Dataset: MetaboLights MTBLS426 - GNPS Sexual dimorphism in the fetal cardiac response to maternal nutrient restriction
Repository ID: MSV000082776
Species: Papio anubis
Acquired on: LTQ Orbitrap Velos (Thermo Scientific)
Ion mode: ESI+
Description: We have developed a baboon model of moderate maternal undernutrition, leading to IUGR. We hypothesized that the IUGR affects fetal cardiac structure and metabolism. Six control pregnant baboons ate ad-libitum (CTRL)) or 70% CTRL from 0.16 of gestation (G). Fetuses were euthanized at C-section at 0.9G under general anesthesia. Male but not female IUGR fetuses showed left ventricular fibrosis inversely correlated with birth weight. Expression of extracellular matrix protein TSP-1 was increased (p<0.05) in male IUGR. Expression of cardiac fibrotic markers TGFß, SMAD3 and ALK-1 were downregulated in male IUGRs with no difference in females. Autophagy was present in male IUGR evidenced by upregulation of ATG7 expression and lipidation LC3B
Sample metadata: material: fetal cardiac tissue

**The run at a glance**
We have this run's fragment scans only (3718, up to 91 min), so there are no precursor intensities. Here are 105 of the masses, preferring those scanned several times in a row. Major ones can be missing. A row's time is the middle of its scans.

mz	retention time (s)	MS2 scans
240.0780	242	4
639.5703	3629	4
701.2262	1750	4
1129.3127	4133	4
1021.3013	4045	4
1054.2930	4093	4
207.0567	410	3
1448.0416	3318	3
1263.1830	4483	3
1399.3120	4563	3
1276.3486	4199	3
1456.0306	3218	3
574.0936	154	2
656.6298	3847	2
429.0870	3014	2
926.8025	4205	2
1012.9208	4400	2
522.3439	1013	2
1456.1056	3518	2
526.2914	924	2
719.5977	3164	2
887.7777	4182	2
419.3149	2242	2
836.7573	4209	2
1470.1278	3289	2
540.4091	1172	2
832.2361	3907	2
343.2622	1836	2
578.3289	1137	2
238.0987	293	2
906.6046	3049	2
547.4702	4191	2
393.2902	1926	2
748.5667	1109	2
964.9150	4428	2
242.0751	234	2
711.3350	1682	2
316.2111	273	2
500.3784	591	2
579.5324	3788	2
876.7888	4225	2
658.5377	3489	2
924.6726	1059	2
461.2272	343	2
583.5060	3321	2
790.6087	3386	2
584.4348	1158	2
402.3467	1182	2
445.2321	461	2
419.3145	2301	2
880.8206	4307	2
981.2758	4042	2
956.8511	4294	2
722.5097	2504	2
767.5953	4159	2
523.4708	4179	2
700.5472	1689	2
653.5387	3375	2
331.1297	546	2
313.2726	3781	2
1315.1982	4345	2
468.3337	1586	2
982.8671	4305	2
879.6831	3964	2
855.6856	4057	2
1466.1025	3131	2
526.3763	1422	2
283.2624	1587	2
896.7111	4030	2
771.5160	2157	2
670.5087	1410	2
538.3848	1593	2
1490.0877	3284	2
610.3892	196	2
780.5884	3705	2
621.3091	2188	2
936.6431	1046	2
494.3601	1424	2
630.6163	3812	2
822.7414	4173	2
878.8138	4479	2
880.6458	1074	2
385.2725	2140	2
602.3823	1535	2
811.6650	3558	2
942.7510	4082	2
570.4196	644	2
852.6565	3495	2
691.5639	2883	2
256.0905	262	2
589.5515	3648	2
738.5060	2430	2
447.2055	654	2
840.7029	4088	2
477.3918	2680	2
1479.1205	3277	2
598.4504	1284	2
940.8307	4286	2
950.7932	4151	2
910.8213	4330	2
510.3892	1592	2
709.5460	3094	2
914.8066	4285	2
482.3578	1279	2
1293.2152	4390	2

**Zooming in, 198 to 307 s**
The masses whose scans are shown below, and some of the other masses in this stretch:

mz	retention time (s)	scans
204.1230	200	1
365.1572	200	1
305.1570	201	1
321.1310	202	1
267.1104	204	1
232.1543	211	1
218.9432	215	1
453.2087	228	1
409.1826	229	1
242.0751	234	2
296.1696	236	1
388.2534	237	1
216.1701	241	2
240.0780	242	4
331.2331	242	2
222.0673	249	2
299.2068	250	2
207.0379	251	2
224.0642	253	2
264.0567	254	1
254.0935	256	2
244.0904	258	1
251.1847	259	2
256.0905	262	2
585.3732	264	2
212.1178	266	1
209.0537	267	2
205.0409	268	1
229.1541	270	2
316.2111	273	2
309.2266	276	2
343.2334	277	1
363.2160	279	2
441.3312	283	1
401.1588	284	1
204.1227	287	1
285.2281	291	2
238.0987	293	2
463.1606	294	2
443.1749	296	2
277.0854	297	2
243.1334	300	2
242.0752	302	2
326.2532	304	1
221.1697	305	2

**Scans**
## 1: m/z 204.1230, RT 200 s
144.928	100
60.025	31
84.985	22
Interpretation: Tentative composition C9H18NO4+. Some main peaks are unassigned, so the spectrum may be mixed.

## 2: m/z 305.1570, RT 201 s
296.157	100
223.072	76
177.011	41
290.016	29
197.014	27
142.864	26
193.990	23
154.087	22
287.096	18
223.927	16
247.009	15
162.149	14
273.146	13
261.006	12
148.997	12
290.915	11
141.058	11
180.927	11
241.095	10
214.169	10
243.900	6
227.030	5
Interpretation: Tentative composition C12H26NaO7+. This ion alone may not settle the call. Some main peaks are unassigned, so the spectrum may be mixed.

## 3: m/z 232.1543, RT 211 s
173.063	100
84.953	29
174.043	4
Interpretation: Tentative composition C11H22NO4+. This scan alone may not settle the call. Some main peaks are unassigned, so the spectrum may be mixed.

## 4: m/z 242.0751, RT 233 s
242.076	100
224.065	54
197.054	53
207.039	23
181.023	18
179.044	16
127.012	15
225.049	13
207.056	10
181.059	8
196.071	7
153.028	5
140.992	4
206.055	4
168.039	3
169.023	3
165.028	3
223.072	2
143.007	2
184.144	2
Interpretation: Neutral losses: NH3 to 225.049, H2O to 224.065, H2O + NH3 to 207.039, CH3NO to 197.054. No formula scored well. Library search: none.

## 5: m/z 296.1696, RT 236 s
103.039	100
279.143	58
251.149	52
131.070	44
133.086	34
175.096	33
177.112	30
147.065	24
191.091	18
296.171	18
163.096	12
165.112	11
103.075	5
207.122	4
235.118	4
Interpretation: Tentatively 1,4,7,10,13,16-hexaoxacyclooctadecan-2-one, O=C1COCCOCCOCCOCCOCCO1 (C12H22O7, [M+NH4]+). Confidence 0.52.
Ranked candidates for C12H22O7 [M+NH4]+:
- 52% 1,4,7,10,13,16-hexaoxacyclooctadecan-2-one, O=C1COCCOCCOCCOCCOCCO1
- 6% 2-(1,4,7,10,13-pentaoxacyclopentadec-2-yl)acetic acid, O=C(O)CC1COCCOCCOCCOCCO1
- 42% other
Peaks:
- 103.039: C4H7O3+ (loss of C8H19NO4)
- 103.075: C5H11O2+ (loss of C7H15NO5)
- 131.070: C6H11O3+ (loss of C6H15NO4)
- 133.086: C6H13O3+ (loss of C6H13NO4)
- 147.065: C6H11O4+ (loss of C6H15NO3)
- 163.096: C7H15O4+ (loss of C5H11NO3)
- 165.112: C7H17O4+ (loss of C5H9NO3)
- 175.096: C8H15O4+ (loss of C4H11NO3)
- 177.112: C8H17O4+ (loss of C4H9NO3)
- 191.091: C8H15O5+ (loss of C4H11NO2)
- 207.122: C9H19O5+ (loss of C3H7NO2)
- 251.149: C11H23O6+ (loss of CH3NO)
- 279.143: C12H23O7+ (loss of NH3)
- 296.171: precursor

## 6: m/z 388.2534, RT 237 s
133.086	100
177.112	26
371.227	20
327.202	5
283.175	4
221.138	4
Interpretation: [M+NH4]+ of C16H34O9; probably Octaethylene glycol, OCCOCCOCCOCCOCCOCCOCCOCCO or a near isomer. Confidence 0.88.
Ranked candidates for C16H34O9 [M+NH4]+:
- 46% Octaethylene glycol, OCCOCCOCCOCCOCCOCCOCCOCCO
- 54% other
Peaks:
- 133.086: C6H13O3+
- 177.112: C8H17O4+
- 283.175: C12H27O7+ (loss of C4H11NO2)
- 327.202: C14H31O8+ (loss of C2H7NO)
- 371.227: C16H35O9+ (loss of NH3)

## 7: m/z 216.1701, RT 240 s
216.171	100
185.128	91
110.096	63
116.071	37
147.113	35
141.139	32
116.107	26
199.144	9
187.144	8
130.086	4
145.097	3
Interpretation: Ion C10H22N3O2+, likely [M+H]+ of C10H21N3O2; structure open. Confidence 0.81. Likely class: Carboxylic acids and derivatives.
Peaks:
- 110.096: C7H12N+ (loss of C3H10N2O2)
- 116.071: C5H10NO2+ (loss of C5H12N2)
- 116.107: C6H14NO+ (loss of C4H8N2O)
- 130.086: C6H12NO2+ (loss of C4H10N2)
- 141.139: C8H17N2+ (loss of C2H5NO2)
- 147.113: C6H15N2O2+ (loss of C4H7N)
- 185.128: C9H17N2O2+ (loss of CH5N)
- 187.144: C9H19N2O2+ (loss of CH3N)
- 199.144: C10H19N2O2+ (loss of NH3)
- 216.171: precursor

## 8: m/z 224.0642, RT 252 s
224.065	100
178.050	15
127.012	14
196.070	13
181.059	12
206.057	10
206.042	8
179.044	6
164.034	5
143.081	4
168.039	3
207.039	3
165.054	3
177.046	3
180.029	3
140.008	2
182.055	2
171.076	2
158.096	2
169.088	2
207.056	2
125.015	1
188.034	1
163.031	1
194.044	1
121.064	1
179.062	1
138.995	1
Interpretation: Tentative composition C12H13ClNO+. What was isolated is the M+2 isotope of that ion.

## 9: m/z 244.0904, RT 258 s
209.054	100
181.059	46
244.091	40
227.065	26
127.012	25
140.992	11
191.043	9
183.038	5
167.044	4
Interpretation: Neutral losses: NH3 to 227.065, H2O + NH3 to 209.054. No formula scored well. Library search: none.

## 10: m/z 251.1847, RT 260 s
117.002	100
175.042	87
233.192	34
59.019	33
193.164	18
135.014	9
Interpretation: Tentative composition C12H27O5+. This scan alone may not settle the call. Some main peaks are unassigned, so the spectrum may be mixed.

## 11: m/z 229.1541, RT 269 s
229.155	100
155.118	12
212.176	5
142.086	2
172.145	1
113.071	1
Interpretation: Ion C11H21N2O3+, likely [M+H]+ of C11H20N2O3; structure open. Confidence 0.73.
Peaks:
- 113.071: C5H9N2O+ (loss of C6H12O2)
- 142.086: C7H12NO2+ (loss of C4H9NO)
- 155.118: C8H15N2O+ (loss of C3H6O2)
- 229.155: precursor

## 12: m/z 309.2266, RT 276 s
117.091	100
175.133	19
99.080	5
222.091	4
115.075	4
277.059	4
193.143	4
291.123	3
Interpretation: Ion C15H33O6+, likely [M+H]+ of C15H32O6; structure open. Confidence 0.97.
Ranked candidates for C15H32O6 [M+H]+:
- 20% PPG (5), CC(O)COC(C)COC(C)COC(C)COC(C)CO
- 10% OCCCOCCCOCCCOCCCOCCCO
- 8% CC(O)COCC(C)OC(C)COCC(C)OC(C)CO
- 5% CC(O)COC(C)COCC(C)OCC(C)OCC(C)O
- 3% CC(O)COCC(C)OCC(C)OCC(C)OCC(C)O (in silico)
- 54% other
Peaks:
- 99.080: C6H11O+
- 117.091: C6H13O2+ (loss of C9H20O4)
- 175.133: C9H19O3+ (loss of C6H14O3)

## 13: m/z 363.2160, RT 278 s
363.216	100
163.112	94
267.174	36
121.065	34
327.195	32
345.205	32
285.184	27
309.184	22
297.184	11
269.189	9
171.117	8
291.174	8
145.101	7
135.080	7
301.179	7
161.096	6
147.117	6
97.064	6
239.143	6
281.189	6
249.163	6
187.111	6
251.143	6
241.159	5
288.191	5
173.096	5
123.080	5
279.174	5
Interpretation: Tentative: Hydrocortisone (C21H30O5, [M+H]+), CC12CCC(=O)C=C1CCC1C2C(O)CC2(C)C1CCC2(O)C(=O)CO, or a close isomer.
Peaks:
- 97.064: C6H9O+
- 121.065: C8H9O+
- 123.080: C8H11O+
- 135.080: C9H11O+
- 145.101: C11H13+
- 147.117: C11H15+
- 161.096: C11H13O+
- 163.112: C11H15O+
- 171.117: C13H15+ (loss of C8H16O5)
- 173.096: C12H13O+ (loss of C9H18O4)
- 187.111: C13H15O+ (loss of C8H16O4)
- 241.159: C17H21O+ (loss of C4H10O4)
- 249.163: C19H21+
- 251.143: C18H19O+
- 267.174: C19H23O+
- 269.189: C19H25O+ (loss of C2H6O4)
- 279.174: C20H23O+
- 281.189: C20H25O+
- 285.184: C19H25O2+ (loss of C2H6O3)
- 291.174: C21H23O+
- 297.184: C20H25O2+
- 309.184: C21H25O2+ (loss of 3 H2O)
- 327.195: C21H27O3+ (loss of 2 H2O)
- 345.205: C21H29O4+ (loss of H2O)
- 363.216: precursor

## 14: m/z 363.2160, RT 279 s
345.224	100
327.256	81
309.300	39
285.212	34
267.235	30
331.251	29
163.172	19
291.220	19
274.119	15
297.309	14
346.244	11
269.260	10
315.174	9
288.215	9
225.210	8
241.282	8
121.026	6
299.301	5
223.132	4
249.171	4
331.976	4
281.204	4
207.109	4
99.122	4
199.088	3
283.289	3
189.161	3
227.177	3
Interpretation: Composition C21H31O5+; not identified further. This scan alone may not settle the call. Some main peaks are unassigned, so the spectrum may be mixed.

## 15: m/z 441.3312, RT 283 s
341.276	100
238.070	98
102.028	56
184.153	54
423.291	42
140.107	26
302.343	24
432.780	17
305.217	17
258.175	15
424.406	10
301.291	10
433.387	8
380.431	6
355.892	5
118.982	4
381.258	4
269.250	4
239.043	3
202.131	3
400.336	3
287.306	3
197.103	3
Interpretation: Composition C24H45N2O5+; not identified further. This scan alone may not settle the call. Some main peaks are unassigned, so the spectrum may be mixed.

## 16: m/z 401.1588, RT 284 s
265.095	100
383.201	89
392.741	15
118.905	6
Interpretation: Tentative composition C22H25O7+. This scan alone may not settle the call. Some main peaks are unassigned, so the spectrum may be mixed.

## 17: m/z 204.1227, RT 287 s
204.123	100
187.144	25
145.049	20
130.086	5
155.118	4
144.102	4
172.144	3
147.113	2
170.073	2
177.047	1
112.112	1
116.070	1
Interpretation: Neutral losses: C3H9N to 145.049, C2H4O2 to 144.102. Low-mass fragments fit 155.118 C8H15N2O+, 147.113 C6H15N2O2+, 144.102 C7H14NO2+. No formula scored well. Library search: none.

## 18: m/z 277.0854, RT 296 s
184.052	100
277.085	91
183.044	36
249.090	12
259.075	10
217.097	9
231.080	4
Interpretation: Composition C18H13O3+; not identified further. Confidence 1.00.
Peaks:
- 183.044: C12H7O2+ (loss of C6H6O)
- 184.052: C12H8O2+•
- 231.080: C17H11O+ (loss of CH2O2)
- 249.090: C17H13O2+ (loss of CO)
- 259.075: C18H11O2+ (loss of H2O)
- 277.085: precursor

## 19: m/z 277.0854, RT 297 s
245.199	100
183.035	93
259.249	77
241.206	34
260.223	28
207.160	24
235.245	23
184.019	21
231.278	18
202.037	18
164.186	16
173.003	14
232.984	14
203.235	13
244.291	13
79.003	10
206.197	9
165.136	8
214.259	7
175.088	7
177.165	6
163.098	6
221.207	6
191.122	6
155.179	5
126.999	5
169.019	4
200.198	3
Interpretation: Composition C18H13O3+; not identified further. This scan alone may not settle the call. Some main peaks are unassigned, so the spectrum may be mixed.

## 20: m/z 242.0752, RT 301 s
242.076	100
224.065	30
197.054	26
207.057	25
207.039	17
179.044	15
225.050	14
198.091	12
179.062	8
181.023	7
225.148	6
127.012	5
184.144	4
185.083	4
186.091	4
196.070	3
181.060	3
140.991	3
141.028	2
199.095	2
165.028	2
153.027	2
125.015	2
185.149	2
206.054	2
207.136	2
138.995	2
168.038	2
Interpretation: Neutral losses: NH3 to 225.050, H2O to 224.065, H2O + NH3 to 207.039, CH3NO to 197.054. No formula scored well. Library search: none.

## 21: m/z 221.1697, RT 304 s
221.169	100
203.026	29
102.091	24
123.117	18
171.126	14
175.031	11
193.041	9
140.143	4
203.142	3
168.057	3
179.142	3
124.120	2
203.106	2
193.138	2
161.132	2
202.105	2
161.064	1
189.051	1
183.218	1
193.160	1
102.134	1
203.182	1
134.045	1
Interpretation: No formula scored well. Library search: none.

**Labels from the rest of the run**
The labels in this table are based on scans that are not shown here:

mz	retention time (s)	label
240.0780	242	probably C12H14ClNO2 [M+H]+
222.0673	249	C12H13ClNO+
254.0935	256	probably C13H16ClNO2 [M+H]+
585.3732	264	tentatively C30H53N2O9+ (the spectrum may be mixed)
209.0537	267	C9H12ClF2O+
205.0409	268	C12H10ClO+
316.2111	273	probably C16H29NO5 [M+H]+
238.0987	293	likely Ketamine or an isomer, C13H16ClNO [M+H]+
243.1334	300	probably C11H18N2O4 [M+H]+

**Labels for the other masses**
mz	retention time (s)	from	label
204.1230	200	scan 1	tentatively C9H18NO4+ (the spectrum may be mixed)
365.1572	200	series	probably a PEG-type polymer or detergent, one of a series with steps of C2H4O
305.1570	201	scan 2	tentatively C12H26NaO7+ (the spectrum may be mixed)
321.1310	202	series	probably a PEG-type polymer or detergent, one of a series with steps of C2H4O
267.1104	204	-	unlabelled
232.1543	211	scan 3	tentatively C11H22NO4+ (the spectrum may be mixed)
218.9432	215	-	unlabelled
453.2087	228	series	probably a PEG-type polymer or detergent, one of a series with steps of C2H4O
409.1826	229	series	probably a PEG-type polymer or detergent, one of a series with steps of C2H4O
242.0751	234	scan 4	unlabelled
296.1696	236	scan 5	tentatively 1,4,7,10,13,16-hexaoxacyclooctadecan-2-one, C12H22O7 [M+NH4]+, usually a lab contaminant
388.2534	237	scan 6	likely Octaethylene glycol or an isomer, C16H34O9 [M+NH4]+, usually a lab contaminant
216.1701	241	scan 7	probably C10H21N3O2 [M+H]+
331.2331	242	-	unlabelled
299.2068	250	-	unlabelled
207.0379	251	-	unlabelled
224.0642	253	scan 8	perhaps an isotope peak of C12H13ClNO+
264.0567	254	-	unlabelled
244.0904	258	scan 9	unlabelled
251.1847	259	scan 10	tentatively C12H27O5+ (the spectrum may be mixed)
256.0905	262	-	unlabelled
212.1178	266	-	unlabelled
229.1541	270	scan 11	probably C11H20N2O3 [M+H]+
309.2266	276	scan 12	probably C15H32O6 [M+H]+
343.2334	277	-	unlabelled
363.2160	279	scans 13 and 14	tentatively Hydrocortisone or an isomer, C21H30O5 [M+H]+
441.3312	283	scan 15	probably C24H45N2O5+ (the spectrum may be mixed)
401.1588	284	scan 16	tentatively C22H25O7+ (the spectrum may be mixed)
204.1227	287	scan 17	unlabelled
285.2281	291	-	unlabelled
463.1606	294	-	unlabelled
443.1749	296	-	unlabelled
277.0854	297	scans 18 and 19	C18H13O3+
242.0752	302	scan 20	unlabelled
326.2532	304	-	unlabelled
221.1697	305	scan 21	unlabelled